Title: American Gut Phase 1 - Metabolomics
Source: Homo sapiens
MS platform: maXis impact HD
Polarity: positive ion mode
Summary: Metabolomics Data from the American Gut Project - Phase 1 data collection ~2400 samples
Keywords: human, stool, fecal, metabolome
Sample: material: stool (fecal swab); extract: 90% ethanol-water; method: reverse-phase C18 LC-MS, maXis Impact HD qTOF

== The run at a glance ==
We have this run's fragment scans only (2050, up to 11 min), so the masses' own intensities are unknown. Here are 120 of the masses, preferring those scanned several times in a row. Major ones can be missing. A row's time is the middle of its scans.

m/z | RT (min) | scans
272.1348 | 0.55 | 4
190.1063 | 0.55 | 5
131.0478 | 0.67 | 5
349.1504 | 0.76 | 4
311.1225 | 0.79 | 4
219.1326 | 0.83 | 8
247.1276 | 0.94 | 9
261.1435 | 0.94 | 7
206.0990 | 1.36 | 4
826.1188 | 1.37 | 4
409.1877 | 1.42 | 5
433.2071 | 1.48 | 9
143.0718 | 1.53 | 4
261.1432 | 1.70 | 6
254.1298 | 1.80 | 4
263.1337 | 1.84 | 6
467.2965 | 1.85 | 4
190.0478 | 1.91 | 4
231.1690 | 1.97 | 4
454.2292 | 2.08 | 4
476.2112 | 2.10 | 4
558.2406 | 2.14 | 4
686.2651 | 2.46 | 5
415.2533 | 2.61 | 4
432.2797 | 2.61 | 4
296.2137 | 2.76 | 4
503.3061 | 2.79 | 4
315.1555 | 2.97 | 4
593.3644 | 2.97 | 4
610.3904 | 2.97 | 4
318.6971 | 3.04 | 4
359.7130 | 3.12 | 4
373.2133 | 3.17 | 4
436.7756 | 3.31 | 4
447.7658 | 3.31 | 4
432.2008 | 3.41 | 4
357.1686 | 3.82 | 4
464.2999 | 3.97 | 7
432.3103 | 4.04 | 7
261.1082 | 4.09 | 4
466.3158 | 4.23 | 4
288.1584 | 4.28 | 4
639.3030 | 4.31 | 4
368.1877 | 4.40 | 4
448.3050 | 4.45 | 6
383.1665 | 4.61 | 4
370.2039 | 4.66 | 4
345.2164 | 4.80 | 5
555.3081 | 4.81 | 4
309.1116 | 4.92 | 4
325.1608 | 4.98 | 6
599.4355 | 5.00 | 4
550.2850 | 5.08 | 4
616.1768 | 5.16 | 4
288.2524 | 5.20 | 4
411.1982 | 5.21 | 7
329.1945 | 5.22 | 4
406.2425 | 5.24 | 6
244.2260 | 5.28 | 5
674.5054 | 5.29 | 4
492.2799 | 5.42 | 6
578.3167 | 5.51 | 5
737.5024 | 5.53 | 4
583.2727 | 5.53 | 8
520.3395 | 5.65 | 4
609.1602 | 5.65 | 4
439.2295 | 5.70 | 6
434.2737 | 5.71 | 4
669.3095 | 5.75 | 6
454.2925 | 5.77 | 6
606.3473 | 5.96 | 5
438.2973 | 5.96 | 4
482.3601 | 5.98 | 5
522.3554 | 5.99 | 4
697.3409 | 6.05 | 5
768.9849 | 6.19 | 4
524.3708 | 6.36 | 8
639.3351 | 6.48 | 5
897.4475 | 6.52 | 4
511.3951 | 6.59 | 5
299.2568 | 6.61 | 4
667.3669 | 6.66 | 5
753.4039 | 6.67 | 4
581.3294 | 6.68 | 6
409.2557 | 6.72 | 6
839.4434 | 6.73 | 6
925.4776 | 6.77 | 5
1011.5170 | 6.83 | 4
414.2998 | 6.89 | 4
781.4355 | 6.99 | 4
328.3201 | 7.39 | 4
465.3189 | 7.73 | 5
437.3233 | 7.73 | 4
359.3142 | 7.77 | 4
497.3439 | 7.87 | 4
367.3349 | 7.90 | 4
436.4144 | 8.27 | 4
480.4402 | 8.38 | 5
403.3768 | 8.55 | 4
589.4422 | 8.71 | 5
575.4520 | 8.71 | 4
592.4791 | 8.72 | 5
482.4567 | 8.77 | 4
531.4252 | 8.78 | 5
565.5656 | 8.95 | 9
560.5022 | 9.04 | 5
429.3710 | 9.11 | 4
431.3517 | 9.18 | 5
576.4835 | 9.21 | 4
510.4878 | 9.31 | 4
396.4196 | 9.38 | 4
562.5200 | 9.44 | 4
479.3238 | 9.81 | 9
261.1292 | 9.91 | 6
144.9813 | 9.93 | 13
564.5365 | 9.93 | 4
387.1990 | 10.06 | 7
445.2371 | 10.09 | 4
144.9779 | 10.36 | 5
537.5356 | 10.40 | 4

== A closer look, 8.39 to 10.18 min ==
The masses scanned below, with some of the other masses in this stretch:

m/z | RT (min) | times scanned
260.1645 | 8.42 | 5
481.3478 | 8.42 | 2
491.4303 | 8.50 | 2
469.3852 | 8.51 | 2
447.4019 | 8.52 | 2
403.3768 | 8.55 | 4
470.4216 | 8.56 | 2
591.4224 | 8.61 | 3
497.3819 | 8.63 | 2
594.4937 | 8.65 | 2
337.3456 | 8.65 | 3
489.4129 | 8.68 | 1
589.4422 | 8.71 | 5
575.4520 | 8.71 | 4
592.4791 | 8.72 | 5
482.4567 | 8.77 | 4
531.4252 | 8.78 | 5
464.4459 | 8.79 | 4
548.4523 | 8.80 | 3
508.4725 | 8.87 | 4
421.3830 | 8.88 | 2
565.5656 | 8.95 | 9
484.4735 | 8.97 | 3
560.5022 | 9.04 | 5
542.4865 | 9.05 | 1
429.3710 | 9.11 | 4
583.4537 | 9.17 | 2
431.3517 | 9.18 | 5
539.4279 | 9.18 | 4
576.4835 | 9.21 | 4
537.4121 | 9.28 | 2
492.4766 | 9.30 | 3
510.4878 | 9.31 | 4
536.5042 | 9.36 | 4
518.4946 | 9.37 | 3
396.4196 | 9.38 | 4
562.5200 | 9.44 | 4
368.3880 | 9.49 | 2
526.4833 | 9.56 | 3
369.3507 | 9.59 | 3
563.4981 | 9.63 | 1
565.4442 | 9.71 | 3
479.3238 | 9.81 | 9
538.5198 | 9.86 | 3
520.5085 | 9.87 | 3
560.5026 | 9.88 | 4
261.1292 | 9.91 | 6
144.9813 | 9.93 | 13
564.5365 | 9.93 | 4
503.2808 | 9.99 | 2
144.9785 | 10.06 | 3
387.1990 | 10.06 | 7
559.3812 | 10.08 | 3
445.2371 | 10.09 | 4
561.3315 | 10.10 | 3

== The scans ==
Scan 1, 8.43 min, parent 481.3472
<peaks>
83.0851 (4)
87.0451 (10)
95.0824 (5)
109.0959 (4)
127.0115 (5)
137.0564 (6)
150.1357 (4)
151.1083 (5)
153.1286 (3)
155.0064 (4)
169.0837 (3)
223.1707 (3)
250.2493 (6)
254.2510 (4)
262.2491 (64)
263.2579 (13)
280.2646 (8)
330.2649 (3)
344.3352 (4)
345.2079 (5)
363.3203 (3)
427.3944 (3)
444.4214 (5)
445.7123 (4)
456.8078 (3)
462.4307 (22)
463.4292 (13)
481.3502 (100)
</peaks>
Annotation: The ion is C26H50NaO6+. This ion alone may not settle the call.

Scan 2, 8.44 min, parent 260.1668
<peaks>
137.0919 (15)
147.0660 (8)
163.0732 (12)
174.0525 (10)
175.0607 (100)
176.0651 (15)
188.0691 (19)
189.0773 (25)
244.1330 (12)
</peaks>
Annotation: [M+H]+ of C16H21NO2; best candidate, uncertain: 2-heptyl-3-hydroxy-4(1H)-Quinolone, CCCCCCCc1nc2ccccc2c(O)c1O. (p = 0.54).
Structure candidates for C16H21NO2 [M+H]+, most likely first: 2-heptyl-3-hydroxy-4(1H)-Quinolone, CCCCCCCc1nc2ccccc2c(O)c1O: 0.54; none of these: 0.46
Annotated peaks: 163.0732 = C10H11O2+ (C6H11N lost); 174.0525 = C10H8NO2+ (C6H14 lost); 188.0691 = C11H10NO2+ (C5H12 lost); 244.1330 = C15H18NO2+ (CH4 lost)

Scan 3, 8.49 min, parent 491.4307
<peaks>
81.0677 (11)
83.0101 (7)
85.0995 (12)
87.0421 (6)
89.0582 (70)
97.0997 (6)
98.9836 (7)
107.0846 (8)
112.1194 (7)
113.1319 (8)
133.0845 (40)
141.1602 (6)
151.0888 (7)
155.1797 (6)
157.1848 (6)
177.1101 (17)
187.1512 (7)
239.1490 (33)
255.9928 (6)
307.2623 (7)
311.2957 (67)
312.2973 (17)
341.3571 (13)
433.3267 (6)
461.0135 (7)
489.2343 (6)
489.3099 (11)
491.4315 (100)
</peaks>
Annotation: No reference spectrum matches. Formula: undetermined. Small ions: 113.1319 C8H17+, 107.0846 C8H11+, 97.0997 C7H13+, 89.0582 C4H9O2+, 87.0421 C4H7O2+, 85.0995 C6H13+. Often a marker: 89.0582 (polyethylene glycol unit); isomers are possible.

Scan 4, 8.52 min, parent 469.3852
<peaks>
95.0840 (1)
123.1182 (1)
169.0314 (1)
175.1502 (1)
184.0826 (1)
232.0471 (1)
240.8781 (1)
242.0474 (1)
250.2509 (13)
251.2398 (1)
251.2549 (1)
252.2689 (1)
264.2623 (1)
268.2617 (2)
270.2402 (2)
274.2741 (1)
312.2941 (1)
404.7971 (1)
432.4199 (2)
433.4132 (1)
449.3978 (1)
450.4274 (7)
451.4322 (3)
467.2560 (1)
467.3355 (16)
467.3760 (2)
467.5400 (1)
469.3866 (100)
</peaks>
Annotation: Best ion formula, uncertain: C26H54NaO5+. This ion alone may not settle the call.

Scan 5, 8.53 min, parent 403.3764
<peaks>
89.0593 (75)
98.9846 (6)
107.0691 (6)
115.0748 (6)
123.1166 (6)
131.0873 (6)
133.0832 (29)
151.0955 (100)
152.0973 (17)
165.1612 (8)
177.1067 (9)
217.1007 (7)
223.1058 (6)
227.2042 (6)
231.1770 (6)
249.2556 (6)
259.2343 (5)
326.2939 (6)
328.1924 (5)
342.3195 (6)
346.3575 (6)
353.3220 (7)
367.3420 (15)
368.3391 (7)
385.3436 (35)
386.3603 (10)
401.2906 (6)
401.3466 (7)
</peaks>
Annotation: Likely formula C24H50O4 ([M+H]+, ion C24H51O4+). (p = 0.84). Likely class: Organooxygen compounds.
Structure candidates for C24H50O4 [M+H]+, most likely first: 2-[2-(2-octadecoxyethoxy)ethoxy]ethanol, CCCCCCCCCCCCCCCCCCOCCOCCOCCO: 0.39; 1-[2-[2-(2-nonoxyethoxy)ethoxy]ethoxy]nonane, CCCCCCCCCOCCOCCOCCOCCCCCCCCC: 0.05; 1-[2-[2-(2-hexoxyethoxy)ethoxy]ethoxy]dodecane, CCCCCCCCCCCCOCCOCCOCCOCCCCCC: 0.03; 1-[2-[2-(2-pentoxyethoxy)ethoxy]ethoxy]tridecane, CCCCCCCCCCCCCOCCOCCOCCOCCCCC: 0.03; none of these: 0.50
Annotated peaks: 107.0691 = C4H11O3+; 115.0748 = C6H11O2+; 123.1166 = C9H15+; 151.0955 = C6H15O4+; 165.1612 = C12H21+

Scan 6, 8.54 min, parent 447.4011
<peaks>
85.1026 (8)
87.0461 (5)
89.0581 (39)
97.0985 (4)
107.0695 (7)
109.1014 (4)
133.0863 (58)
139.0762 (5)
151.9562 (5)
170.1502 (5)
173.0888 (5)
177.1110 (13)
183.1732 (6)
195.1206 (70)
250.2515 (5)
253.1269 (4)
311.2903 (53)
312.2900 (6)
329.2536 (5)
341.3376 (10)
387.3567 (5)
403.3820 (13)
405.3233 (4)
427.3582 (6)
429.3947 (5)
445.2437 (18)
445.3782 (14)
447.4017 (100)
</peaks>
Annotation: Best ion formula, uncertain: C26H55O5+. A better scan would help confirm this.

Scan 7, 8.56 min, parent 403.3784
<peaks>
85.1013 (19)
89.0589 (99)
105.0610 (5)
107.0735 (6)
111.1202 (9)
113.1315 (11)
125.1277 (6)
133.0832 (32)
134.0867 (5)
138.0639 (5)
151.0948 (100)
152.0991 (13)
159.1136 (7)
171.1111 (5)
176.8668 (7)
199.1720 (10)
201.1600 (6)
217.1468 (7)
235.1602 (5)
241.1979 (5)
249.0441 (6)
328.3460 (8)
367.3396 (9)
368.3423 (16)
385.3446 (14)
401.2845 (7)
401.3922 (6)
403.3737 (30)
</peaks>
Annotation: Likely formula C24H50O4 ([M+H]+, ion C24H51O4+). (p = 0.90).
Structure candidates for C24H50O4 [M+H]+, most likely first: 2-[2-(2-octadecoxyethoxy)ethoxy]ethanol, CCCCCCCCCCCCCCCCCCOCCOCCOCCO: 0.39; none of these: 0.61
Annotated peaks: 85.1013 = C6H13+; 113.1315 = C8H17+; 151.0948 = C6H15O4+; 403.3737 = C24H51O4+ precursor

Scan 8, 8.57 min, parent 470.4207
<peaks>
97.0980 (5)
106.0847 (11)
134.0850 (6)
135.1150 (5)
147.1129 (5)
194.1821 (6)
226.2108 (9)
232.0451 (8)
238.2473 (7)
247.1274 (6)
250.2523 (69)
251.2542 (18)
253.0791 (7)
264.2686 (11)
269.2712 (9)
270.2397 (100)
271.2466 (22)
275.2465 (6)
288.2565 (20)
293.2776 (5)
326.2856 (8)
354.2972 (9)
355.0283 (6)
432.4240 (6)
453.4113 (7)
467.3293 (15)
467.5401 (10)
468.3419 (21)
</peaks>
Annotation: Best ion formula, uncertain: C28H56NO4+. (p = 0.87).
Annotated peaks: 106.0847 = C4H12NO2+; 135.1150 = C10H15+; 250.2523 = C17H32N+; 270.2397 = C16H32NO2+; 354.2972 = C21H40NO3+

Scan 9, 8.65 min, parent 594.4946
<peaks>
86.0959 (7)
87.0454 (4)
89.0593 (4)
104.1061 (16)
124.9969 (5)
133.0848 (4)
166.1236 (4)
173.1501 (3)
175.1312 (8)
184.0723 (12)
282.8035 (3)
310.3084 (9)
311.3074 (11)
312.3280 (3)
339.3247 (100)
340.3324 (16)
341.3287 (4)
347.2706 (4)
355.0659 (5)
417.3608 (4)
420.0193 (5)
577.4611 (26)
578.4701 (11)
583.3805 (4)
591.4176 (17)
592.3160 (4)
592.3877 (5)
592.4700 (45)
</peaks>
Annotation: Best ion formula, uncertain: C32H68NO8+. Some main peaks are unassigned, so the spectrum may be mixed.

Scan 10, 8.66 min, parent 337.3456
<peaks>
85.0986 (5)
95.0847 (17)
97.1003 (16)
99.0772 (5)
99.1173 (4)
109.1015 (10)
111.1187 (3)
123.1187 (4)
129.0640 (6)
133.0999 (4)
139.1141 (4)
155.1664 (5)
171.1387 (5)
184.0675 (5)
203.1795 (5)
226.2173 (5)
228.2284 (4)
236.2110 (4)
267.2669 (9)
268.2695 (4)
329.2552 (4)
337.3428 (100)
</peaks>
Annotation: Best ion formula, uncertain: C23H45O+. A better scan would help confirm this.

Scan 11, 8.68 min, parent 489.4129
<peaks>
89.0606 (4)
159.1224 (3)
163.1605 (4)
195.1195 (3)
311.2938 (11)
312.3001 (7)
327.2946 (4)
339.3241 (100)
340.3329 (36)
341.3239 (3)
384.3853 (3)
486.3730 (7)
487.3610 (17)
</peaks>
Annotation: Likely formula C28H56O6 ([M+H]+, ion C28H57O6+). (p = 0.93). Likely class: Fatty Acyls.
Structure candidates for C28H56O6 [M+H]+, most likely first: CCCCCCCCCCCCCCCCCCCC(=O)OCCOCCOCCOCCO (in silico): 0.14; CCCCCCCCC=CCCCCCCCCOCCOCCOCCOCCOCCO: 0.03; none of these: 0.83
Annotated peaks: 311.2938 = C20H39O2+; 339.3241 = C22H43O2+

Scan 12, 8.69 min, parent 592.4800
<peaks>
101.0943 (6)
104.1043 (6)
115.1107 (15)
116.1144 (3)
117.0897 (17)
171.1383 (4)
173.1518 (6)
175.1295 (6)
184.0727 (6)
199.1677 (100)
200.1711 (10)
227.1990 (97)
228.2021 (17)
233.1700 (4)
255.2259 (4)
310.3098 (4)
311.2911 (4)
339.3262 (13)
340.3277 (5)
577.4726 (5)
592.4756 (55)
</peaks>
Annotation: Best ion formula, uncertain: C32H66NO8+. This ion alone may not settle the call. (p = 0.60).
Annotated peaks: 101.0943 = C6H13O+; 115.1107 = C7H15O+; 117.0897 = C6H13O2+; 173.1518 = C10H21O2+; 199.1677 = C12H23O2+; 227.1990 = C14H27O2+; 310.3098 = C20H40NO+; 592.4756 = C32H66NO8+ precursor

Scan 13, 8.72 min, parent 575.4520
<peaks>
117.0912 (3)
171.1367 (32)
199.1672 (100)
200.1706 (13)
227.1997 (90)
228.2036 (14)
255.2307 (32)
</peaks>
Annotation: [M+H]+ of C32H62O8; probably CCCCCCCCCCCC(=O)OCCOCCOCCOCCOCCOC(=O)CCCCCCCCC or a near isomer. (p = 0.71). Likely class: Glycerolipids.
Annotated peaks: 171.1367 = C10H19O2+; 199.1672 = C12H23O2+; 227.1997 = C14H27O2+; 255.2307 = C16H31O2+

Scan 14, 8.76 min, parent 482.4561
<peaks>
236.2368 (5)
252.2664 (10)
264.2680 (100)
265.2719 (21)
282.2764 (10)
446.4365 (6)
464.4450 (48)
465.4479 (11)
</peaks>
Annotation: Fragments are those of a ceramide. Mass fits Cer 18:1;O2/12:0, C30H59NO3, as [M+H]+.
Annotated peaks: 236.2368 = C16H30N+; 252.2664 = C17H34N+; 264.2680 = C18H34N+; 282.2764 = C18H36NO+; 464.4450 = C30H58NO2+ (H2O lost)

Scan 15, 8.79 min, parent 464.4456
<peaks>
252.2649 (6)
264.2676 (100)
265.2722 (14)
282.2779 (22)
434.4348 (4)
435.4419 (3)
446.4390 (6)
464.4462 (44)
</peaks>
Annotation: Elutes with scan 14, and the two masses fit one molecule, C30H59NO3, as [M+H]+ there and [M+H-H2O]+ here. So this ion is probably C30H58NO2+.
Annotated peaks: 252.2649 = C17H34N+; 264.2676 = C18H34N+; 282.2779 = C18H36NO+; 434.4348 = C29H56NO+ (CH2O lost); 464.4462 = C30H58NO2+ precursor

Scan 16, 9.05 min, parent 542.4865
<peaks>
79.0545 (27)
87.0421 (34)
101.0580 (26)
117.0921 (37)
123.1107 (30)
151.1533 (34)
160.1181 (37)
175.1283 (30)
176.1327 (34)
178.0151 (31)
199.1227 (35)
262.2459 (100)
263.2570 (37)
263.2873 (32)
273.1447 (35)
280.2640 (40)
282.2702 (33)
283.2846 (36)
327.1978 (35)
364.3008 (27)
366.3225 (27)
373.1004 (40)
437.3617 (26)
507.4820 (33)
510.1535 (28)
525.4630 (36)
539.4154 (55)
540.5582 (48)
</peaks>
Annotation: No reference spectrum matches. Formula: undetermined. Small ions: 87.0421 C4H7O2+, 79.0545 C6H7+.

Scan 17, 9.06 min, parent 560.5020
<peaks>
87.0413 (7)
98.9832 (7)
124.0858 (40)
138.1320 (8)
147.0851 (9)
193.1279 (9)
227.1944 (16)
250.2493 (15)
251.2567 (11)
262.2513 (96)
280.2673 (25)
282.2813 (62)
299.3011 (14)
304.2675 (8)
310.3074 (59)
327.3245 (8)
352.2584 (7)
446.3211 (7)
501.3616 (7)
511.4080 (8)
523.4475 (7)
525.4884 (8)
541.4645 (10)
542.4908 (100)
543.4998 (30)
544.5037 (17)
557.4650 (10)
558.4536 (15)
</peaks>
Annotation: The ion is C36H66NO3+. (p = 0.95).
Annotated peaks: 250.2493 = C17H32N+; 262.2513 = C18H32N+; 310.3074 = C20H40NO+; 327.3245 = C21H43O2+; 542.4908 = C36H64NO2+ (H2O lost)

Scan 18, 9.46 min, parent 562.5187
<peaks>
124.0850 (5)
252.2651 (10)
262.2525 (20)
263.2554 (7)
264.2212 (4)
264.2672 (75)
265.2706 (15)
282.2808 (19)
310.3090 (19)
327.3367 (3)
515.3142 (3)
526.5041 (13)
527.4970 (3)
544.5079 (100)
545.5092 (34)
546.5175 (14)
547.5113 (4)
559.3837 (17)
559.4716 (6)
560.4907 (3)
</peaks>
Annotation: Likely formula C36H67NO3 ([M+H]+, ion C36H68NO3+). (p = 0.96). Likely class: Sphingolipids.
Annotated peaks: 252.2651 = C17H34N+; 262.2525 = C18H32N+; 264.2672 = C18H34N+; 310.3090 = C20H40NO+; 544.5079 = C36H66NO2+ (H2O lost)

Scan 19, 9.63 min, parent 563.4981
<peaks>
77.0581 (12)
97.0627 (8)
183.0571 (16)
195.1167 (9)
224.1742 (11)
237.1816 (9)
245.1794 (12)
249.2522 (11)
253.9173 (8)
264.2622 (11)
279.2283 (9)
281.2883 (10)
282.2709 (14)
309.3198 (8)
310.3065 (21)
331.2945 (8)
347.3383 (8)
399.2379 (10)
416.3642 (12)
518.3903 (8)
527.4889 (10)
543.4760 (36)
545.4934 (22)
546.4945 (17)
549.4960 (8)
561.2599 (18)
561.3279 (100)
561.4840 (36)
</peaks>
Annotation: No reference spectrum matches. Formula: undetermined. Small ions: 77.0581 C3H9O2+.

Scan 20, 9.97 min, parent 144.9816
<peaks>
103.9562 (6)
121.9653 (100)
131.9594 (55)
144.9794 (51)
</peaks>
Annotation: Reads as inorganic or metal-containing ion. (p = 0.80)

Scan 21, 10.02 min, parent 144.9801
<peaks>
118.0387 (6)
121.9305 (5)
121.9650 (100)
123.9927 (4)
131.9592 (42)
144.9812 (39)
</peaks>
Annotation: Best ion formula, uncertain: C2H7ClO3P+. A better scan would help confirm this. Some main peaks are unassigned, so the spectrum may be mixed.

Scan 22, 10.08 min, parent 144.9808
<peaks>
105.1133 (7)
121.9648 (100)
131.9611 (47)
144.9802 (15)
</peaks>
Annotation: Best ion formula, uncertain: C2H7ClO3P+. Some main peaks are unassigned, so the spectrum may be mixed.

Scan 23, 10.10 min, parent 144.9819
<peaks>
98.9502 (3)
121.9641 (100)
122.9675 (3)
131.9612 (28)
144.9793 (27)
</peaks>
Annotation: Reads as inorganic or metal-containing ion. (p = 0.80)

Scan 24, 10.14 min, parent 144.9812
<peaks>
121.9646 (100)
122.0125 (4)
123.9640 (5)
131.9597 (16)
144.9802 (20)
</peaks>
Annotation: Reads as inorganic or metal-containing ion. (p = 0.80)

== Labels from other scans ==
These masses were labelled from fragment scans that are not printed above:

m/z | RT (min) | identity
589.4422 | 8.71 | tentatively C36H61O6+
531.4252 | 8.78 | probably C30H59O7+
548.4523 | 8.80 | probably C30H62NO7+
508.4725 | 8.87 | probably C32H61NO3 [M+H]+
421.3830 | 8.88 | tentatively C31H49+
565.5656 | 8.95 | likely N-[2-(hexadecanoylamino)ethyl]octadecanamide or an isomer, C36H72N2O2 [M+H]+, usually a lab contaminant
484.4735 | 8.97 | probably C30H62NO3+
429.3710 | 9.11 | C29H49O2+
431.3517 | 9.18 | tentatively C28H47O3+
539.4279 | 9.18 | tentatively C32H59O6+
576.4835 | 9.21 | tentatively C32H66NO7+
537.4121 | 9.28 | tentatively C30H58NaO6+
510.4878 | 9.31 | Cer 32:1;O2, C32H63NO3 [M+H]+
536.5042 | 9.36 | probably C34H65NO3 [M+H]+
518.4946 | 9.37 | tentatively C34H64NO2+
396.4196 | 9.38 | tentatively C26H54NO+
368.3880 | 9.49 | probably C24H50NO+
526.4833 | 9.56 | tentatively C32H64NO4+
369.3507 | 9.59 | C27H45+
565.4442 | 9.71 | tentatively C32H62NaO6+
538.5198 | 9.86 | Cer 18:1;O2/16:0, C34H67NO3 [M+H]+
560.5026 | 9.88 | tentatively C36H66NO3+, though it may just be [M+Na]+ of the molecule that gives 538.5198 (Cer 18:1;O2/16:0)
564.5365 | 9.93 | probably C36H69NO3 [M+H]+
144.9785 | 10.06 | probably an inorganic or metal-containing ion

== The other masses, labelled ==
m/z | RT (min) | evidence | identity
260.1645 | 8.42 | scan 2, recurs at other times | tentatively 2-heptyl-3-hydroxy-4(1H)-Quinolone, C16H21NO2 [M+H]+ (perhaps background, or a peak's tail)
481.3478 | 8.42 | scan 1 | probably C26H50NaO6+
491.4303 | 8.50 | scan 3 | unknown
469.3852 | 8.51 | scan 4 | tentatively C26H54NaO5+
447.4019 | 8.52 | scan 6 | tentatively C26H55O5+
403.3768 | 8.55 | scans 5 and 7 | probably C24H50O4 [M+H]+
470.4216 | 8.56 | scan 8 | tentatively C28H56NO4+
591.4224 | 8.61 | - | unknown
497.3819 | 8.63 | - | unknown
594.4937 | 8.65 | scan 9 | tentatively C32H68NO8+ (the spectrum may be mixed)
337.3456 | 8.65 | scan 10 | tentatively C23H45O+
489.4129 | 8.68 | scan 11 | probably C28H56O6 [M+H]+
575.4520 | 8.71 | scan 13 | likely CCCCCCCCCCCC(=O)OCCOCCOCCOCCOCCOC(=O)CCCCCCCCC or an isomer, C32H62O8 [M+H]+, usually a lab contaminant
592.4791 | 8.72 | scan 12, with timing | probably [M+NH4]+ of the molecule that gives 575.4520 (C32H62O8), usually a lab contaminant
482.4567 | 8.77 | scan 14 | Cer 18:1;O2/12:0, C30H59NO3 [M+H]+
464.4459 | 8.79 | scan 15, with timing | probably [M+H-H2O]+ of the molecule that gives 482.4567 (Cer 18:1;O2/12:0)
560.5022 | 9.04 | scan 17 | C36H66NO3+
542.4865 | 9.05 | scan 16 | unknown
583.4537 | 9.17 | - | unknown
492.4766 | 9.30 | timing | probably [M+H-H2O]+ of the molecule that gives 510.4878 (Cer 32:1;O2)
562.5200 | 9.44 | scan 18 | probably C36H67NO3 [M+H]+
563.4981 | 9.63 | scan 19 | unknown
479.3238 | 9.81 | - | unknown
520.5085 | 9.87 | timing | probably [M+H-H2O]+ of the molecule that gives 538.5198 (Cer 18:1;O2/16:0)
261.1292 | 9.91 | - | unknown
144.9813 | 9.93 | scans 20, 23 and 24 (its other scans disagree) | probably an inorganic or metal-containing ion
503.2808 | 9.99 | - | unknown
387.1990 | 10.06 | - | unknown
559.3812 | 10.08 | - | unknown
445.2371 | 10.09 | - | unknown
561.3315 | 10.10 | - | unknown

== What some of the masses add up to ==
- At 8.71 min, 2 masses probably come from one molecule, likely CCCCCCCCCCCC(=O)OCCOCCOCCOCCOCCOC(=O)CCCCCCCCC or an isomer (C32H62O8), usually a lab contaminant: 575.4520 [M+H]+ and 592.4791 [M+NH4]+.
- At 8.77 min, 2 masses probably come from one molecule, Cer 18:1;O2/12:0 (C30H59NO3): 482.4567 [M+H]+ and 464.4459 [M+H-H2O]+.
- At 9.31 min, 2 masses probably come from one molecule, Cer 32:1;O2 (C32H63NO3): 510.4878 [M+H]+ and 492.4766 [M+H-H2O]+.
- At 9.86 min, 2 masses probably come from one molecule, Cer 18:1;O2/16:0 (C34H67NO3): 538.5198 [M+H]+ and 520.5085 [M+H-H2O]+.